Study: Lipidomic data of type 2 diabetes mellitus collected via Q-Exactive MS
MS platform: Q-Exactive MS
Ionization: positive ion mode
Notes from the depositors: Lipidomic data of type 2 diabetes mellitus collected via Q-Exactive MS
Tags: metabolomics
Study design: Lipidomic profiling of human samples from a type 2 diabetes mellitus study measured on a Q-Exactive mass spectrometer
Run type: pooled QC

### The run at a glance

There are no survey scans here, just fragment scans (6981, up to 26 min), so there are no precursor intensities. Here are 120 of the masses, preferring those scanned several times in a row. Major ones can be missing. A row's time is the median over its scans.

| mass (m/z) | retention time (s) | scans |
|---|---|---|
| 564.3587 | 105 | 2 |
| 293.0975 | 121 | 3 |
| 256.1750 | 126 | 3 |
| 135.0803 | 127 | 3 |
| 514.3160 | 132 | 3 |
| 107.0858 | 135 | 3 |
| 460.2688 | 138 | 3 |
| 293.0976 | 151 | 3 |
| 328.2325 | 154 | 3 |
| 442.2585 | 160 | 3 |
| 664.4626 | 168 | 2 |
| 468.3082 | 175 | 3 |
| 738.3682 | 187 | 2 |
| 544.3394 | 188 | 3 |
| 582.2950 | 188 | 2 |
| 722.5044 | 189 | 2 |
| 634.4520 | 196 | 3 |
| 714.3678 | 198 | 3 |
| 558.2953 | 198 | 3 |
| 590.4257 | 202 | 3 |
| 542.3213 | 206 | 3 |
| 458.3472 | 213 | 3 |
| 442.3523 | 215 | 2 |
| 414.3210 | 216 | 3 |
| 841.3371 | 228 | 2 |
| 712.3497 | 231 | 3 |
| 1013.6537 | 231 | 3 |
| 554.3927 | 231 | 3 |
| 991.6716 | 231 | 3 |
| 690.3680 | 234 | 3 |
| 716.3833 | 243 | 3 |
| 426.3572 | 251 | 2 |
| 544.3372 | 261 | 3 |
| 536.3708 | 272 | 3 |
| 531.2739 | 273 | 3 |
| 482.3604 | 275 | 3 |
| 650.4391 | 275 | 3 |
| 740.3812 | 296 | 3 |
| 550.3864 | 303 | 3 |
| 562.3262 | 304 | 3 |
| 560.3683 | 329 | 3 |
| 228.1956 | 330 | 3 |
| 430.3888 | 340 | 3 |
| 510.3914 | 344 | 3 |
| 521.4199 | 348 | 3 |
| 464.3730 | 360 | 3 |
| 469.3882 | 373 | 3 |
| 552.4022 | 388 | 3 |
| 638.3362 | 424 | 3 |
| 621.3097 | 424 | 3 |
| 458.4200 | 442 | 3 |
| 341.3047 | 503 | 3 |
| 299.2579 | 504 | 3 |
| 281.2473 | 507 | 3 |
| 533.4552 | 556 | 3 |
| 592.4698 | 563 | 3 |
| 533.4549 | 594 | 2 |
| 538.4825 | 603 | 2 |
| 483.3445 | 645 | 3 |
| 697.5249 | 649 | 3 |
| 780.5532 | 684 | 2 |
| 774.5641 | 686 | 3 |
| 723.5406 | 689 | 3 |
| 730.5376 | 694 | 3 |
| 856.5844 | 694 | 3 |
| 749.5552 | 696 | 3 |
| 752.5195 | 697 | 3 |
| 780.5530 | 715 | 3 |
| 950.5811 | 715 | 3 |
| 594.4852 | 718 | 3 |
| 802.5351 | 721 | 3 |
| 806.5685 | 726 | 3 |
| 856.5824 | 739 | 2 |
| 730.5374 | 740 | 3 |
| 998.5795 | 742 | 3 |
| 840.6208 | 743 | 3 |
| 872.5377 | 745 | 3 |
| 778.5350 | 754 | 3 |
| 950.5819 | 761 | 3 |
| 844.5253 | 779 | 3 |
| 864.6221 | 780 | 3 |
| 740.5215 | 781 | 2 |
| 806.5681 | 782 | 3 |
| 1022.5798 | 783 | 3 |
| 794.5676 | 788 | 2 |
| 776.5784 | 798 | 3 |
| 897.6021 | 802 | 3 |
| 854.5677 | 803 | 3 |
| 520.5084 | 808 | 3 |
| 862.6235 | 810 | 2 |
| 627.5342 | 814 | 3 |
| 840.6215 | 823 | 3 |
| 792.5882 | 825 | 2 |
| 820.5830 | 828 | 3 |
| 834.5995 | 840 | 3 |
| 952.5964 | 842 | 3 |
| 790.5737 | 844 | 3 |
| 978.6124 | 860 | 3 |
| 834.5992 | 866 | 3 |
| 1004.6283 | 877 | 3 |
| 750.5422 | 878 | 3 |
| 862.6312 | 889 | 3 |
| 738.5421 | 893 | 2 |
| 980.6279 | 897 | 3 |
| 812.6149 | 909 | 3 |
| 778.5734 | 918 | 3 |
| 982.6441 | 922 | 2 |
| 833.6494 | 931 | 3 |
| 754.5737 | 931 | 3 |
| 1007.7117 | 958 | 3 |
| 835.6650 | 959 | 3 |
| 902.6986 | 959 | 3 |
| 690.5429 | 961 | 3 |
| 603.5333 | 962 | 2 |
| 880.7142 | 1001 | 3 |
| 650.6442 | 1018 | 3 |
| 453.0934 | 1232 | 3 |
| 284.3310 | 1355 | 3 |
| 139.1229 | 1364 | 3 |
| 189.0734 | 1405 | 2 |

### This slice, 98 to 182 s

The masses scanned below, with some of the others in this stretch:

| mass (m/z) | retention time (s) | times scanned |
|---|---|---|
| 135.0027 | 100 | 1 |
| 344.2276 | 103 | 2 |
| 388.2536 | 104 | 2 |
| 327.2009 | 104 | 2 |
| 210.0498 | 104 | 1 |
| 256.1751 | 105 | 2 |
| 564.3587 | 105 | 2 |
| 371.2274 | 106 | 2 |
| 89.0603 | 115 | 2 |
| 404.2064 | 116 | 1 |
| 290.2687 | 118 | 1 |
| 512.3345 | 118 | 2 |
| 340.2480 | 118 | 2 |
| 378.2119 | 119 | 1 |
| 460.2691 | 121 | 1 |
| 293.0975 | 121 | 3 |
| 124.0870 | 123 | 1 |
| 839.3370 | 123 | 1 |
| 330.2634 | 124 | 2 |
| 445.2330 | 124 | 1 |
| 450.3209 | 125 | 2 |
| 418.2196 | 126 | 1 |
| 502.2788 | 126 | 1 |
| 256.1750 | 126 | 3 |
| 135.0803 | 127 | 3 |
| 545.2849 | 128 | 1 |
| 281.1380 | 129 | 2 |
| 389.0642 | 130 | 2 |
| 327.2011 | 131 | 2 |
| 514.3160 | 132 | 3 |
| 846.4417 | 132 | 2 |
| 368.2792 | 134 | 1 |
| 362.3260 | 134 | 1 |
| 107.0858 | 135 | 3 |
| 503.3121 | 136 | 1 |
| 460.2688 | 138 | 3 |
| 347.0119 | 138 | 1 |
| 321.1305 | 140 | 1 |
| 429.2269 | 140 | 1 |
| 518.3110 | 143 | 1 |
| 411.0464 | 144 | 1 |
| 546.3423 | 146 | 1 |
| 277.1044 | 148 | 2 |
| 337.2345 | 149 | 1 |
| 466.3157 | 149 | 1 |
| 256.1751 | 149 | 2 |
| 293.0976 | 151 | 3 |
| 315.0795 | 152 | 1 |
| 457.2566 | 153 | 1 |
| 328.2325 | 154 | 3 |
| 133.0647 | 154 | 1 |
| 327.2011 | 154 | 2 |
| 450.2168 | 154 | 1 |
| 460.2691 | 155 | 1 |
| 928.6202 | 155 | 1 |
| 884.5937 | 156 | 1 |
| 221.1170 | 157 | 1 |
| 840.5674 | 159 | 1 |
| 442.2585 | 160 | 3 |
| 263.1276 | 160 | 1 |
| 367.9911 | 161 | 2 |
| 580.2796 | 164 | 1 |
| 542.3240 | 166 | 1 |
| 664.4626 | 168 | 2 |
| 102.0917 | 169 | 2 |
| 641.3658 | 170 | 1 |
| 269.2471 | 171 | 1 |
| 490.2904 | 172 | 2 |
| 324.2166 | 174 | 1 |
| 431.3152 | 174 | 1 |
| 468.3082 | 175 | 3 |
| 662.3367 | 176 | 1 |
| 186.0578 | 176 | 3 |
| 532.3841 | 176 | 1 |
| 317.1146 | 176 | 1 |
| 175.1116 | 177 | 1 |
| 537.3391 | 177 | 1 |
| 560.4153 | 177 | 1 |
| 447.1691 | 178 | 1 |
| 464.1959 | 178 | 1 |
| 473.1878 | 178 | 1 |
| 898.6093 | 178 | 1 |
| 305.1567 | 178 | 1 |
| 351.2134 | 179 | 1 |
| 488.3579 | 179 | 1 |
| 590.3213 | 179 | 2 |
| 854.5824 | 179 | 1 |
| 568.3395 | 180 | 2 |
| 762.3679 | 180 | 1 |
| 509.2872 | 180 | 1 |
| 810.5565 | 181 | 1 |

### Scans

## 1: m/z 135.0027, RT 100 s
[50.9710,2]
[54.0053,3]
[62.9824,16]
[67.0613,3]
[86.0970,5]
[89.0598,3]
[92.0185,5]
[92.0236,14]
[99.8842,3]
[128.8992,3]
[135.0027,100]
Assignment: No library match. Formula: undetermined.

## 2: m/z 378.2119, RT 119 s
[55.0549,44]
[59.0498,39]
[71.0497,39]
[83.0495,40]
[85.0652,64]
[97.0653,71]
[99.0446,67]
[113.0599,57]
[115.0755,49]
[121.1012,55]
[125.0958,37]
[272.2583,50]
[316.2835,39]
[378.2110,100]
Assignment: Best ion formula, uncertain: C17H32NO8+. (p = 0.82).
Peaks:
55.0549: C4H7+
59.0498: C3H7O+
71.0497: C4H7O+
83.0495: C5H7O+
85.0652: C5H9O+
97.0653: C6H9O+
99.0446: C5H7O2+
113.0599: C6H9O2+
115.0755: C6H11O2+
121.1012: C9H13+
125.0958: C8H13O+
378.2110: precursor

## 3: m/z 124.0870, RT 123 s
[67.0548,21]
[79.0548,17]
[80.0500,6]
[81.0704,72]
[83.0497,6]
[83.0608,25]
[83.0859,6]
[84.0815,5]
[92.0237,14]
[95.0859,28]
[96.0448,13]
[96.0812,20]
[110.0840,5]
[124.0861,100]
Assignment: Composition C6H10N3+; not identified further.

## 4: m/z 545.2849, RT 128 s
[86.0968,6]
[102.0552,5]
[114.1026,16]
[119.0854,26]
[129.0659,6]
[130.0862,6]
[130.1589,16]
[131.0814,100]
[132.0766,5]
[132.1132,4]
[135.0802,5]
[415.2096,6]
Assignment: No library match. Formula: undetermined. Small ions: 131.0814 C5H11N2O2+, 130.1589 C8H20N+, 130.0862 C6H12NO2+, 129.0659 C5H9N2O2+, 119.0854 C9H11+, 114.1026 C5H12N3+, 102.0552 C4H8NO2+, 86.0968 C5H12N+.

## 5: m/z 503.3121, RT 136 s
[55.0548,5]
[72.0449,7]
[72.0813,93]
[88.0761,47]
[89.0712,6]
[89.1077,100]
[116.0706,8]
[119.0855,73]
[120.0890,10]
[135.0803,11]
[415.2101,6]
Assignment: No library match. Formula candidates: C28H43N2O6+ 0.12. Small ions: 135.0803 C9H11O+, 119.0855 C9H11+, 116.0706 C5H10NO2+, 89.1077 C4H13N2+, 89.0712 C3H9N2O+, 88.0761 C4H10NO+, 72.0813 C4H10N+, 72.0449 C3H6NO+, 55.0548 C4H7+.

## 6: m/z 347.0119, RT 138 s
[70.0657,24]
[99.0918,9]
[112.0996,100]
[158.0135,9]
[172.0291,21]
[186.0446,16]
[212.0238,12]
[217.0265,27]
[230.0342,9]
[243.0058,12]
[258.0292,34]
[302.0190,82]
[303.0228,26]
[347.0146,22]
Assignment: Reads as iron adduct ion (FeC11H17NO6S+). (p = 0.74)

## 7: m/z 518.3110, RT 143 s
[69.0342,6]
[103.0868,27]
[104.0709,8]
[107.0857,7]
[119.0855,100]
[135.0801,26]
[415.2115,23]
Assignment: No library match. Formula: undetermined. Small ions: 119.0855 C9H11+, 107.0857 C8H11+, 104.0709 C4H10NO2+, 103.0868 C4H11N2O+, 69.0342 C4H5O+.

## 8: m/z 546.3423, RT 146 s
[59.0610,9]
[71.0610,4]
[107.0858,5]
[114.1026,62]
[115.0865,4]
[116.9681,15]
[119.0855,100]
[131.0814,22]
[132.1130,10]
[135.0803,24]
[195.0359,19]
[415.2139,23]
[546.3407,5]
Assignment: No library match. Formula: undetermined. Small ions: 135.0803 C9H11O+, 132.1130 C5H14N3O+, 131.0814 C5H11N2O2+, 119.0855 C9H11+, 114.1026 C5H12N3+, 107.0858 C8H11+, 59.0610 C2H7N2+.

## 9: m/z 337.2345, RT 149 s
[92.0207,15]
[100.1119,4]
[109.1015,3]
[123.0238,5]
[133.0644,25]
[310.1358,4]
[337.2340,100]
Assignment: Best ion formula, uncertain: C18H34NaO4+. This ion alone may not settle the call.

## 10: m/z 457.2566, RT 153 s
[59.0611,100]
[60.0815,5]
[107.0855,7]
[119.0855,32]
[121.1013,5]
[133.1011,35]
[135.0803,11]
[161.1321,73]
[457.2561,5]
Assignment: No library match. Formula: undetermined. Small ions: 135.0803 C9H11O+, 133.1011 C10H13+, 121.1013 C9H13+, 119.0855 C9H11+, 107.0855 C8H11+.

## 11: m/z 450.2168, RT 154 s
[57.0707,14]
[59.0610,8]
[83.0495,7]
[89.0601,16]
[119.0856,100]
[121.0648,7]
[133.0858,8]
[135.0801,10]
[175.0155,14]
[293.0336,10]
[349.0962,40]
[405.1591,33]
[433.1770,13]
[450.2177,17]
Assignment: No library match. Formula: undetermined. Small ions: 133.0858 C6H13O3+, 121.0648 C8H9O+, 119.0856 C9H11+, 89.0601 C4H9O2+, 83.0495 C5H7O+, 59.0610 C2H7N2+. Often a marker: 89.0601 (polyethylene glycol unit); isomers are possible.

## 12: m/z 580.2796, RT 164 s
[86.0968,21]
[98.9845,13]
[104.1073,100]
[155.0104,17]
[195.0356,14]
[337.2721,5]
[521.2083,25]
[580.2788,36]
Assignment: A weak lead: LPC 20:5, C28H48NO7P, [M+K]+. (p = 0.58).
Peaks:
86.0968: C5H12N+
104.1073: C5H14NO+
521.2083: C25H39KO7P+ (C3H9N lost)
580.2788: precursor

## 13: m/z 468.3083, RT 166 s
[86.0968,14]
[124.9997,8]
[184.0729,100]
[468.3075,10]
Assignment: C22H46NO7P, seen as [M+H]+: LPC 14:0. Belongs to lysophosphatidylcholine.
Peaks:
86.0968: C5H12N+
124.9997: C2H6O4P+
184.0729: C5H15NO4P+
468.3075: precursor

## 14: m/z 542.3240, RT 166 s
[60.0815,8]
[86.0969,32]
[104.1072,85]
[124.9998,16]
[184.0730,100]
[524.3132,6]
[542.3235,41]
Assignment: Comes out with scan 12, and the two masses fit one molecule, C28H48NO7P, as [M+K]+ there and [M+H]+ here. Fragments are those of a lysophosphatidylcholine. Mass fits LPC 20:5, C28H48NO7P, as [M+H]+. Double-bond position and branching are not determined.
Peaks:
60.0815: C3H10N+
86.0969: C5H12N+
104.1072: C5H14NO+
124.9998: C2H6O4P+
184.0730: C5H15NO4P+
524.3132: C28H47NO6P+ (H2O lost)
542.3235: precursor

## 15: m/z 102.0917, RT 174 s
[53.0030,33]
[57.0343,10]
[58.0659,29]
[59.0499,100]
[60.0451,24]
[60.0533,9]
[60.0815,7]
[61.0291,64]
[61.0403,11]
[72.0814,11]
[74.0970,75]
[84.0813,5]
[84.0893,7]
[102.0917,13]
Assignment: Best ion formula, uncertain: C5H12NO+. (p = 0.90).
Peaks:
57.0343: C3H5O+ (C2H7N lost)
58.0659: C3H8N+ (C2H4O lost)
59.0499: C3H7O+ (C2H5N lost)
60.0451: C2H6NO+ (C3H6 lost)
60.0815: C3H10N+ (C2H2O lost)
72.0814: C4H10N+ (CH2O lost)
74.0970: C4H12N+ (CO lost)
84.0813: C5H10N+ (H2O lost)
102.0917: precursor

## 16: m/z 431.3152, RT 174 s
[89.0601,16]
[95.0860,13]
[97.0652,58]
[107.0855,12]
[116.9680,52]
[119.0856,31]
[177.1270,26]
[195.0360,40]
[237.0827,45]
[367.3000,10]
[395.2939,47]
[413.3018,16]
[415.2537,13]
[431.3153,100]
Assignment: Likely CC(CCCC(C)C1CCC2C3C(O)CC4=CC(=O)CCC4(C)C3CCC12C)C(=O)O or a close isomer (C27H42O4, [M+H]+). (p = 0.80). Class: Steroids and steroid derivatives.
Candidates for C27H42O4 [M+H]+, with the chance of each:
CC(CCCC(C)C1CCC2C3C(O)CC4=CC(=O)CCC4(C)C3CCC12C)C(=O)O 0.37
CC(CCCC(C)C1C(O)CC2C3CC=C4CC(=O)CCC4(C)C3CCC21C)C(=O)O 0.05
CC(CCCC(C)C1(O)CCC2C3CCC4=CC(=O)CCC4(C)C3CCC21C)C(=O)O 0.04
CC(CCCC(C)C1CCC2C3CCC4=CC(=O)C(O)CC4(C)C3CCC12C)C(=O)O 0.04
none of these 0.50
Peaks:
95.0860: C7H11+
97.0652: C6H9O+
107.0855: C8H11+
119.0856: C9H11+
177.1270: C12H17O+
367.3000: C26H39O+ (CH2O2 + H2O lost)
431.3153: precursor

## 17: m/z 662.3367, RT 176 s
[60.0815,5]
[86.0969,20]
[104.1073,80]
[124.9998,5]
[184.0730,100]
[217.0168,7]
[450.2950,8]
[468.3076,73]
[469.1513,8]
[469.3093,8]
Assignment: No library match. Formula: undetermined. Small ions: 104.1073 C5H14NO+, 86.0969 C5H12N+. Often a marker: 104.1073 (choline); isomers are possible.

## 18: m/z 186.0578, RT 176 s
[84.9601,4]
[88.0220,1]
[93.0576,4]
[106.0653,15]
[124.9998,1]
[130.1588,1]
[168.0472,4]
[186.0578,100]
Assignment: Best ion formula, uncertain: C8H12NO2S+. (p = 0.62).
Peaks:
88.0220: C3H6NS+ (C5H6O2 lost)
93.0576: C6H7N+•
106.0653: C7H8N+ (CH4O2S lost)
168.0472: C8H10NOS+ (H2O lost)
186.0578: precursor

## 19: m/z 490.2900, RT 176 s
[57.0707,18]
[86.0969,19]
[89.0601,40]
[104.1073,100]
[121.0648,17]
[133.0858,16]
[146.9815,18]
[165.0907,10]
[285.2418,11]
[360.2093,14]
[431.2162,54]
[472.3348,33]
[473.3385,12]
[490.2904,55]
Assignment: Comes out with scan 13, and together they fit one molecule, C22H46NO7P, as [M+H]+ there and [M+Na]+ here. A weak lead: LPC 14:0, C22H46NO7P, [M+Na]+. (p = 0.59).
Peaks:
57.0707: C4H9+
86.0969: C5H12N+
89.0601: C4H9O2+
104.1073: C5H14NO+
121.0648: C8H9O+
133.0858: C6H13O3+
146.9815: C2H5NaO4P+
165.0907: C10H13O2+
490.2904: precursor

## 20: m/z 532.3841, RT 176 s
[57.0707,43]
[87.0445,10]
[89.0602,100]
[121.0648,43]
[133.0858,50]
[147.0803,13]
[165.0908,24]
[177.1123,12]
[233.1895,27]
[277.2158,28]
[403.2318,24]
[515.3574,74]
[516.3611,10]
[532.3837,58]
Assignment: Likely CC(C)(C)CC(C)(C)c1ccc(OCCOCCOCCOCCOCCOCCOCCO)cc1 (C28H50O8, [M+NH4]+). (p = 0.74). Class: Benzene and substituted derivatives.
Candidates for C28H50O8 [M+NH4]+, with the chance of each:
CC(C)(C)CC(C)(C)c1ccc(OCCOCCOCCOCCOCCOCCOCCO)cc1 0.74
none of these 0.26
Peaks:
57.0707: C4H9+
87.0445: C4H7O2+
121.0648: C8H9O+
147.0803: C10H11O+
165.0908: C10H13O2+
515.3574: C28H51O8+ (NH3 lost)
532.3837: precursor

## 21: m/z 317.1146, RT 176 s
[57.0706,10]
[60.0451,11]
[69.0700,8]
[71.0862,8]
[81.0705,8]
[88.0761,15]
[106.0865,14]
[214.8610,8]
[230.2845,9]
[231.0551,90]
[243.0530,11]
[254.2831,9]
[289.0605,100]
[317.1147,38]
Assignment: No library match. Formula: undetermined. Small ions: 106.0865 C4H12NO2+, 88.0761 C4H10NO+, 81.0705 C6H9+, 71.0862 C5H11+, 69.0700 C5H9+, 60.0451 C2H6NO+.

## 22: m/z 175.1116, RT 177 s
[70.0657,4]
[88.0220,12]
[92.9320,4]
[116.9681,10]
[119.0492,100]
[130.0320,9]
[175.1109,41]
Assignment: Best ion formula, uncertain: C12H15O+. (p = 0.79).
Peaks:
119.0492: C8H7O+ (C4H8 lost)
175.1109: precursor

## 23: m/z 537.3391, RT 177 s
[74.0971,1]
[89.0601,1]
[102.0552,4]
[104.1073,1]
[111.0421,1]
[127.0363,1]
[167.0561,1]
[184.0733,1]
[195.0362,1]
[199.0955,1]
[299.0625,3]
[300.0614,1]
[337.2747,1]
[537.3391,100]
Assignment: Appears at about the same time as scan 20, and together they fit one molecule, C28H50O8, as [M+NH4]+ there and [M+Na]+ here. Without that clue: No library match. Formula: undetermined. Small ions: 104.1073 C5H14NO+, 102.0552 C4H8NO2+, 89.0601 C4H9O2+, 74.0971 C4H12N+. Often a marker: 104.1073 (choline), 89.0601 (polyethylene glycol unit); isomers are possible.

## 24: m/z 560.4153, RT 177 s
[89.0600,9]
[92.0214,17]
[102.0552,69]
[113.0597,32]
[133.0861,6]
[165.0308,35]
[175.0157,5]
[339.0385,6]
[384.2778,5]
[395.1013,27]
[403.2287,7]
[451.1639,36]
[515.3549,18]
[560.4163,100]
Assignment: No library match. Formula: undetermined. Small ions: 133.0861 C6H13O3+, 113.0597 C6H9O2+, 102.0552 C4H8NO2+, 89.0600 C4H9O2+.

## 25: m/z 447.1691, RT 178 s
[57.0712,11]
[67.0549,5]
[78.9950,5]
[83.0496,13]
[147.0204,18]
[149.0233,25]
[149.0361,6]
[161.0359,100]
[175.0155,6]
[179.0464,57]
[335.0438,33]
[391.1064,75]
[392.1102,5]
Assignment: Best ion formula, uncertain: C20H33O7P2+. This ion alone may not settle the call. (p = 0.73).
Peaks:
67.0549: C5H7+
83.0496: C5H7O+
147.0204: C5H8O3P+
149.0233: C8H5O3+
149.0361: C5H10O3P+
161.0359: C6H10O3P+
175.0155: C6H8O4P+
179.0464: C6H12O4P+

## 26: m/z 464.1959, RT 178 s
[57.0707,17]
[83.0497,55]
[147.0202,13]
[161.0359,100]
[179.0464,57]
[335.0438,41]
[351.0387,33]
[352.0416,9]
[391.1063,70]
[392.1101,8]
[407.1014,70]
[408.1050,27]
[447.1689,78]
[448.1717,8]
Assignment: C20H36NO7P2+; most likely C20H32O7P2 as [M+NH4]+. No structure assigned.

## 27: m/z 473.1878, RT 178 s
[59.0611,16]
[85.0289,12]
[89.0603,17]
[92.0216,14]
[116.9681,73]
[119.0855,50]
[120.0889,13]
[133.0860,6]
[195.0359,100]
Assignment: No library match. Formula: undetermined. Small ions: 133.0860 C6H13O3+, 119.0855 C9H11+, 89.0603 C4H9O2+, 85.0289 C4H5O2+. Often a marker: 89.0603 (polyethylene glycol unit); isomers are possible.

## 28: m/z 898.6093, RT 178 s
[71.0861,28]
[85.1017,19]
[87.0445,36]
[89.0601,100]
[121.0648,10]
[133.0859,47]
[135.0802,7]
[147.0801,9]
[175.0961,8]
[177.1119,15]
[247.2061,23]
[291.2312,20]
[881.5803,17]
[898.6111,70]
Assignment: [M+NH4]+ of C45H84O16; a weak lead is CCCCCCCCCc1ccc(OCCOCCOCCOCCOCCOCCOCCOCCOCCOCCOCCOCCOCCOCCOCCO)cc1 or something close to it. (p = 0.52).
Candidates for C45H84O16 [M+NH4]+, with the chance of each:
CCCCCCCCCc1ccc(OCCOCCOCCOCCOCCOCCOCCOCCOCCOCCOCCOCCOCCOCCOCCO)cc1 0.39
CCC(C)CCC(CC)c1ccc(OCCOCCOCCOCCOCCOCCOCCOCCOCCOCCOCCOCCOCCOCCOCCO)cc1 0.04
none of these 0.57
Peaks:
71.0861: C5H11+
85.1017: C6H13+
87.0445: C4H7O2+
89.0601: C4H9O2+
121.0648: C8H9O+
133.0859: C6H13O3+
135.0802: C9H11O+
147.0801: C10H11O+
175.0961: C8H15O4+
177.1119: C8H17O4+
247.2061: C17H27O+
898.6111: precursor

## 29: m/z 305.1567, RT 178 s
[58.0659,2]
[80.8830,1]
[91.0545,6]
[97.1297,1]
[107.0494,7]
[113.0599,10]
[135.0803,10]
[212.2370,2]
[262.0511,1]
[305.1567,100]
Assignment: Likely Hexaethylene glycol, OCCOCCOCCOCCOCCOCCO (C12H26O7, [M+Na]+). (p = 0.78). Class: Organooxygen compounds. This ion alone may not settle the call.
Peaks:
91.0545: C7H7+
107.0494: C7H7O+
113.0599: C6H9O2+
135.0803: C9H11O+
305.1567: precursor

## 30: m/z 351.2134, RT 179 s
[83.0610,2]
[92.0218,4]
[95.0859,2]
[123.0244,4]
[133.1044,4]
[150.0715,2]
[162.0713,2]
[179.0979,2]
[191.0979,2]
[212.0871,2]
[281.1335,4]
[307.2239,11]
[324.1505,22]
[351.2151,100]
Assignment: Composition C18H32NaO5+; not identified further. This ion alone may not settle the call.

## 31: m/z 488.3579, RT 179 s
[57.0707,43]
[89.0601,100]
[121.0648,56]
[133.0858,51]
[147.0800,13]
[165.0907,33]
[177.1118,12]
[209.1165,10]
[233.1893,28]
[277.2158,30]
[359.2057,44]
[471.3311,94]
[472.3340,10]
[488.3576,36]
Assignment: Likely CC(C)(C)CC(C)(C)c1ccc(OCCOCCOCCOCCOCCOCCO)cc1 (C26H46O7, [M+NH4]+). (p = 0.78). Class: Benzene and substituted derivatives.
Candidates for C26H46O7 [M+NH4]+, with the chance of each:
CC(C)(C)CC(C)(C)c1ccc(OCCOCCOCCOCCOCCOCCO)cc1 0.78
none of these 0.22
Peaks:
57.0707: C4H9+
121.0648: C8H9O+
147.0800: C10H11O+
165.0907: C10H13O2+
488.3576: precursor

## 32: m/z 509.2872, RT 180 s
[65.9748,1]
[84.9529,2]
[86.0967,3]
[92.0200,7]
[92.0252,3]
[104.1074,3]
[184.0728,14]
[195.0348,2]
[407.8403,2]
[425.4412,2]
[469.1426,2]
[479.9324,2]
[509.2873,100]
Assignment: Elutes with scan 31, and the two masses fit one molecule, C26H46O7, as [M+NH4]+ there and [M+K]+ here. Going by this scan only: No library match. Formula: undetermined. Small ions: 104.1074 C5H14NO+, 86.0967 C5H12N+. Often a marker: 104.1074 (choline); isomers are possible.

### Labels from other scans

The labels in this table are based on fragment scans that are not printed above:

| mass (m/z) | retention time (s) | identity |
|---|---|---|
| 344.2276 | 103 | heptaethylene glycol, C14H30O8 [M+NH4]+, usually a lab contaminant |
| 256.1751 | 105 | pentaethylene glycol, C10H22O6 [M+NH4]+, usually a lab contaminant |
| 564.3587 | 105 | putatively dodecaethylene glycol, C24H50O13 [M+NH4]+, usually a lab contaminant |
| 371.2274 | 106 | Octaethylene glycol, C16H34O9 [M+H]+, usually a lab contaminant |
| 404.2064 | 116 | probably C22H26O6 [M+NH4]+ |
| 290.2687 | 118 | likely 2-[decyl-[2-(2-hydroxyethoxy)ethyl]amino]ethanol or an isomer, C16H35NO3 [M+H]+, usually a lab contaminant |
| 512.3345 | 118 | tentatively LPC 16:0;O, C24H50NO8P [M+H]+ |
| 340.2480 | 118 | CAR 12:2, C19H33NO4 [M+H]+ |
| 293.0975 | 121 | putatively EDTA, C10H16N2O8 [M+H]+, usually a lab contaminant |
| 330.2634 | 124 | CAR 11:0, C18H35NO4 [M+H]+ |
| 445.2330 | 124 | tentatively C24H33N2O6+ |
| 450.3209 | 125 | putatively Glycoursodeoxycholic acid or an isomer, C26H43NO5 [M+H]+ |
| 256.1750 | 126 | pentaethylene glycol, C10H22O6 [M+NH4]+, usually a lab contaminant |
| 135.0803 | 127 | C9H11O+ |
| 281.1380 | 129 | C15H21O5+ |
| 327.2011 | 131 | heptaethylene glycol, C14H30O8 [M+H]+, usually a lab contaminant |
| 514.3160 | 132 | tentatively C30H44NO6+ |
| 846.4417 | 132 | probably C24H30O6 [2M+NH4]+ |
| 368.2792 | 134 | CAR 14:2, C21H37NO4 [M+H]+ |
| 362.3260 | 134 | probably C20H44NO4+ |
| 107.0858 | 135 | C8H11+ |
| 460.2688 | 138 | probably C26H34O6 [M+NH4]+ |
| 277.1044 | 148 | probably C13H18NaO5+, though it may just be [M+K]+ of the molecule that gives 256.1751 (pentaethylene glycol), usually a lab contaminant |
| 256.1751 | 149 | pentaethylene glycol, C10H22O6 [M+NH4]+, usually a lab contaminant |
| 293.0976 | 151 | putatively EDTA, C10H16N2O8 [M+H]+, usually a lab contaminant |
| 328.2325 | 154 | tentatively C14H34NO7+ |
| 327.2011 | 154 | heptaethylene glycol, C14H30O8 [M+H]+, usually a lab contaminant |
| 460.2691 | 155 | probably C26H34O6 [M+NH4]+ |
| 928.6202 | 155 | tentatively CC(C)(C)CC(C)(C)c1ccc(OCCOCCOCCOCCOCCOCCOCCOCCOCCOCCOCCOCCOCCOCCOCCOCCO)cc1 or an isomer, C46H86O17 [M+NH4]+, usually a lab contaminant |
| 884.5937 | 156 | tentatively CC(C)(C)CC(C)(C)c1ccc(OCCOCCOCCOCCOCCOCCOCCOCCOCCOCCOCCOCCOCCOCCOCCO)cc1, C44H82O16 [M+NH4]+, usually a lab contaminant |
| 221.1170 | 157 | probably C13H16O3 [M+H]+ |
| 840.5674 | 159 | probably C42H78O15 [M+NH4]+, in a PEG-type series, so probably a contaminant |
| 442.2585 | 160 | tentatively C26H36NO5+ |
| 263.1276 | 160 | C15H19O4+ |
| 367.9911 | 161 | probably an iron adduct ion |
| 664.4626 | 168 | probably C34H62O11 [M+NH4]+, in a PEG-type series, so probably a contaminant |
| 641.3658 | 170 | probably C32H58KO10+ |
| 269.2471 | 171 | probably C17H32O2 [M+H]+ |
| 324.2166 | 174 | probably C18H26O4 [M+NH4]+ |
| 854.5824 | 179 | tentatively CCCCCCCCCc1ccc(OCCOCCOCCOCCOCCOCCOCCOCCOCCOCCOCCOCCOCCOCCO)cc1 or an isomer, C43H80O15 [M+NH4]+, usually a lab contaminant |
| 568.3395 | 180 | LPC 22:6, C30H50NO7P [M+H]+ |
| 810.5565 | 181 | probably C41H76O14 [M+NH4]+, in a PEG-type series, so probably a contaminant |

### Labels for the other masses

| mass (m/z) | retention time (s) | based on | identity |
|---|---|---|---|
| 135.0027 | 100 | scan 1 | unassigned |
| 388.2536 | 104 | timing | probably [M+NH4]+ of the molecule that gives 371.2274 (Octaethylene glycol), usually a lab contaminant |
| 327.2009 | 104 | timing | probably [M+H]+ of the molecule that gives 344.2276 (heptaethylene glycol), usually a lab contaminant |
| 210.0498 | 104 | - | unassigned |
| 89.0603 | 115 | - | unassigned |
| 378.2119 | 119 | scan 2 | tentatively C17H32NO8+ |
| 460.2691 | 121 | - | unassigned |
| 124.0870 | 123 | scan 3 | probably C6H10N3+ |
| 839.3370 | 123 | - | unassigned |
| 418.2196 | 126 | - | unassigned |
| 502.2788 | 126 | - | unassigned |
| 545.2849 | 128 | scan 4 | unassigned |
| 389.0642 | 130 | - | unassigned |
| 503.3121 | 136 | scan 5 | unassigned |
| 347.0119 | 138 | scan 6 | probably an iron adduct ion |
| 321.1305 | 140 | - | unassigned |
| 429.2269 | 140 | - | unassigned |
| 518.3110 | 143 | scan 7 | unassigned |
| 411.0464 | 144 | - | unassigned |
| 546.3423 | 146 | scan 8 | unassigned |
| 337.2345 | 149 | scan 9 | tentatively C18H34NaO4+ |
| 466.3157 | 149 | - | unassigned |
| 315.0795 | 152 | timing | probably [M+Na]+ of the molecule that gives 293.0976 (putatively EDTA), usually a lab contaminant |
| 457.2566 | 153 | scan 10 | unassigned |
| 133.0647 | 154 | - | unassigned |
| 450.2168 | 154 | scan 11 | unassigned |
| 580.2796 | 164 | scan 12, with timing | probably [M+K]+ of the molecule that gives 542.3240 (LPC 20:5) |
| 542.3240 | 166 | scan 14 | LPC 20:5, C28H48NO7P [M+H]+ |
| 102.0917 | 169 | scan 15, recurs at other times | tentatively C5H12NO+ (perhaps background, or a peak's tail) |
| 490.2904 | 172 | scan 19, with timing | probably [M+Na]+ of the molecule that gives 468.3082 (putatively LPC 14:0) |
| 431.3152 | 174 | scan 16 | likely CC(CCCC(C)C1CCC2C3C(O)CC4=CC(=O)CCC4(C)C3CCC12C)C(=O)O or an isomer, C27H42O4 [M+H]+ |
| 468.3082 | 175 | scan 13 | putatively LPC 14:0, C22H46NO7P [M+H]+ |
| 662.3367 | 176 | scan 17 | unassigned |
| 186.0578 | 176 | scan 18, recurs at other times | tentatively C8H12NO2S+ (perhaps background, or a peak's tail) |
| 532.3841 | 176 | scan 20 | likely CC(C)(C)CC(C)(C)c1ccc(OCCOCCOCCOCCOCCOCCOCCO)cc1, C28H50O8 [M+NH4]+, usually a lab contaminant |
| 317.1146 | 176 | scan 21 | unassigned |
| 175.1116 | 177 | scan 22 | tentatively C12H15O+ |
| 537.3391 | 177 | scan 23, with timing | probably [M+Na]+ of the molecule that gives 532.3841 (C28H50O8), usually a lab contaminant |
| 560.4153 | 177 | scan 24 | unassigned |
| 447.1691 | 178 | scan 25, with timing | probably [M+H]+ of the molecule that gives 464.1959 (C20H32O7P2) |
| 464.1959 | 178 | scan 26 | probably C20H32O7P2 [M+NH4]+ |
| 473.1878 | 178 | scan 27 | unassigned |
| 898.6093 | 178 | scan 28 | tentatively CCCCCCCCCc1ccc(OCCOCCOCCOCCOCCOCCOCCOCCOCCOCCOCCOCCOCCOCCOCCO)cc1 or an isomer, C45H84O16 [M+NH4]+, usually a lab contaminant |
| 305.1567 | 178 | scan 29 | likely Hexaethylene glycol, C12H26O7 [M+Na]+, usually a lab contaminant |
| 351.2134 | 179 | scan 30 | probably C18H32NaO5+ |
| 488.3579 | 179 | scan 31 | likely CC(C)(C)CC(C)(C)c1ccc(OCCOCCOCCOCCOCCOCCO)cc1, C26H46O7 [M+NH4]+, usually a lab contaminant |
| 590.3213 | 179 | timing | probably [M+Na]+ of the molecule that gives 568.3395 (LPC 22:6) |
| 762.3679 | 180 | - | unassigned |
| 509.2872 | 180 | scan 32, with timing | probably [M+K]+ of the molecule that gives 488.3579 (C26H46O7), usually a lab contaminant |

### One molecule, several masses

- At 103 s, 2 masses probably come from one molecule, heptaethylene glycol (C14H30O8), usually a lab contaminant: 344.2276 [M+NH4]+ and 327.2009 [M+H]+.
- At 106 s, 2 masses probably come from one molecule, Octaethylene glycol (C16H34O9), usually a lab contaminant: 371.2274 [M+H]+ and 388.2536 [M+NH4]+.
- At 151 s, 2 masses probably come from one molecule, putatively EDTA (C10H16N2O8), usually a lab contaminant: 293.0976 [M+H]+ and 315.0795 [M+Na]+.
- At 166 s, 2 masses probably come from one molecule, LPC 20:5 (C28H48NO7P): 542.3240 [M+H]+ and 580.2796 [M+K]+.
- At 175 s, 2 masses probably come from one molecule, putatively LPC 14:0 (C22H46NO7P): 468.3082 [M+H]+ and 490.2904 [M+Na]+.
- At 176 s, 2 masses probably come from one molecule, likely CC(C)(C)CC(C)(C)c1ccc(OCCOCCOCCOCCOCCOCCOCCO)cc1 (C28H50O8), usually a lab contaminant: 532.3841 [M+NH4]+ and 537.3391 [M+Na]+.
- At 178 s, 2 masses probably come from one molecule, C20H32O7P2: 464.1959 [M+NH4]+ and 447.1691 [M+H]+.
- At 179 s, 2 masses probably come from one molecule, likely CC(C)(C)CC(C)(C)c1ccc(OCCOCCOCCOCCOCCOCCO)cc1 (C26H46O7), usually a lab contaminant: 488.3579 [M+NH4]+ and 509.2872 [M+K]+.
- At 180 s, 2 masses probably come from one molecule, LPC 22:6 (C30H50NO7P): 568.3395 [M+H]+ and 590.3213 [M+Na]+.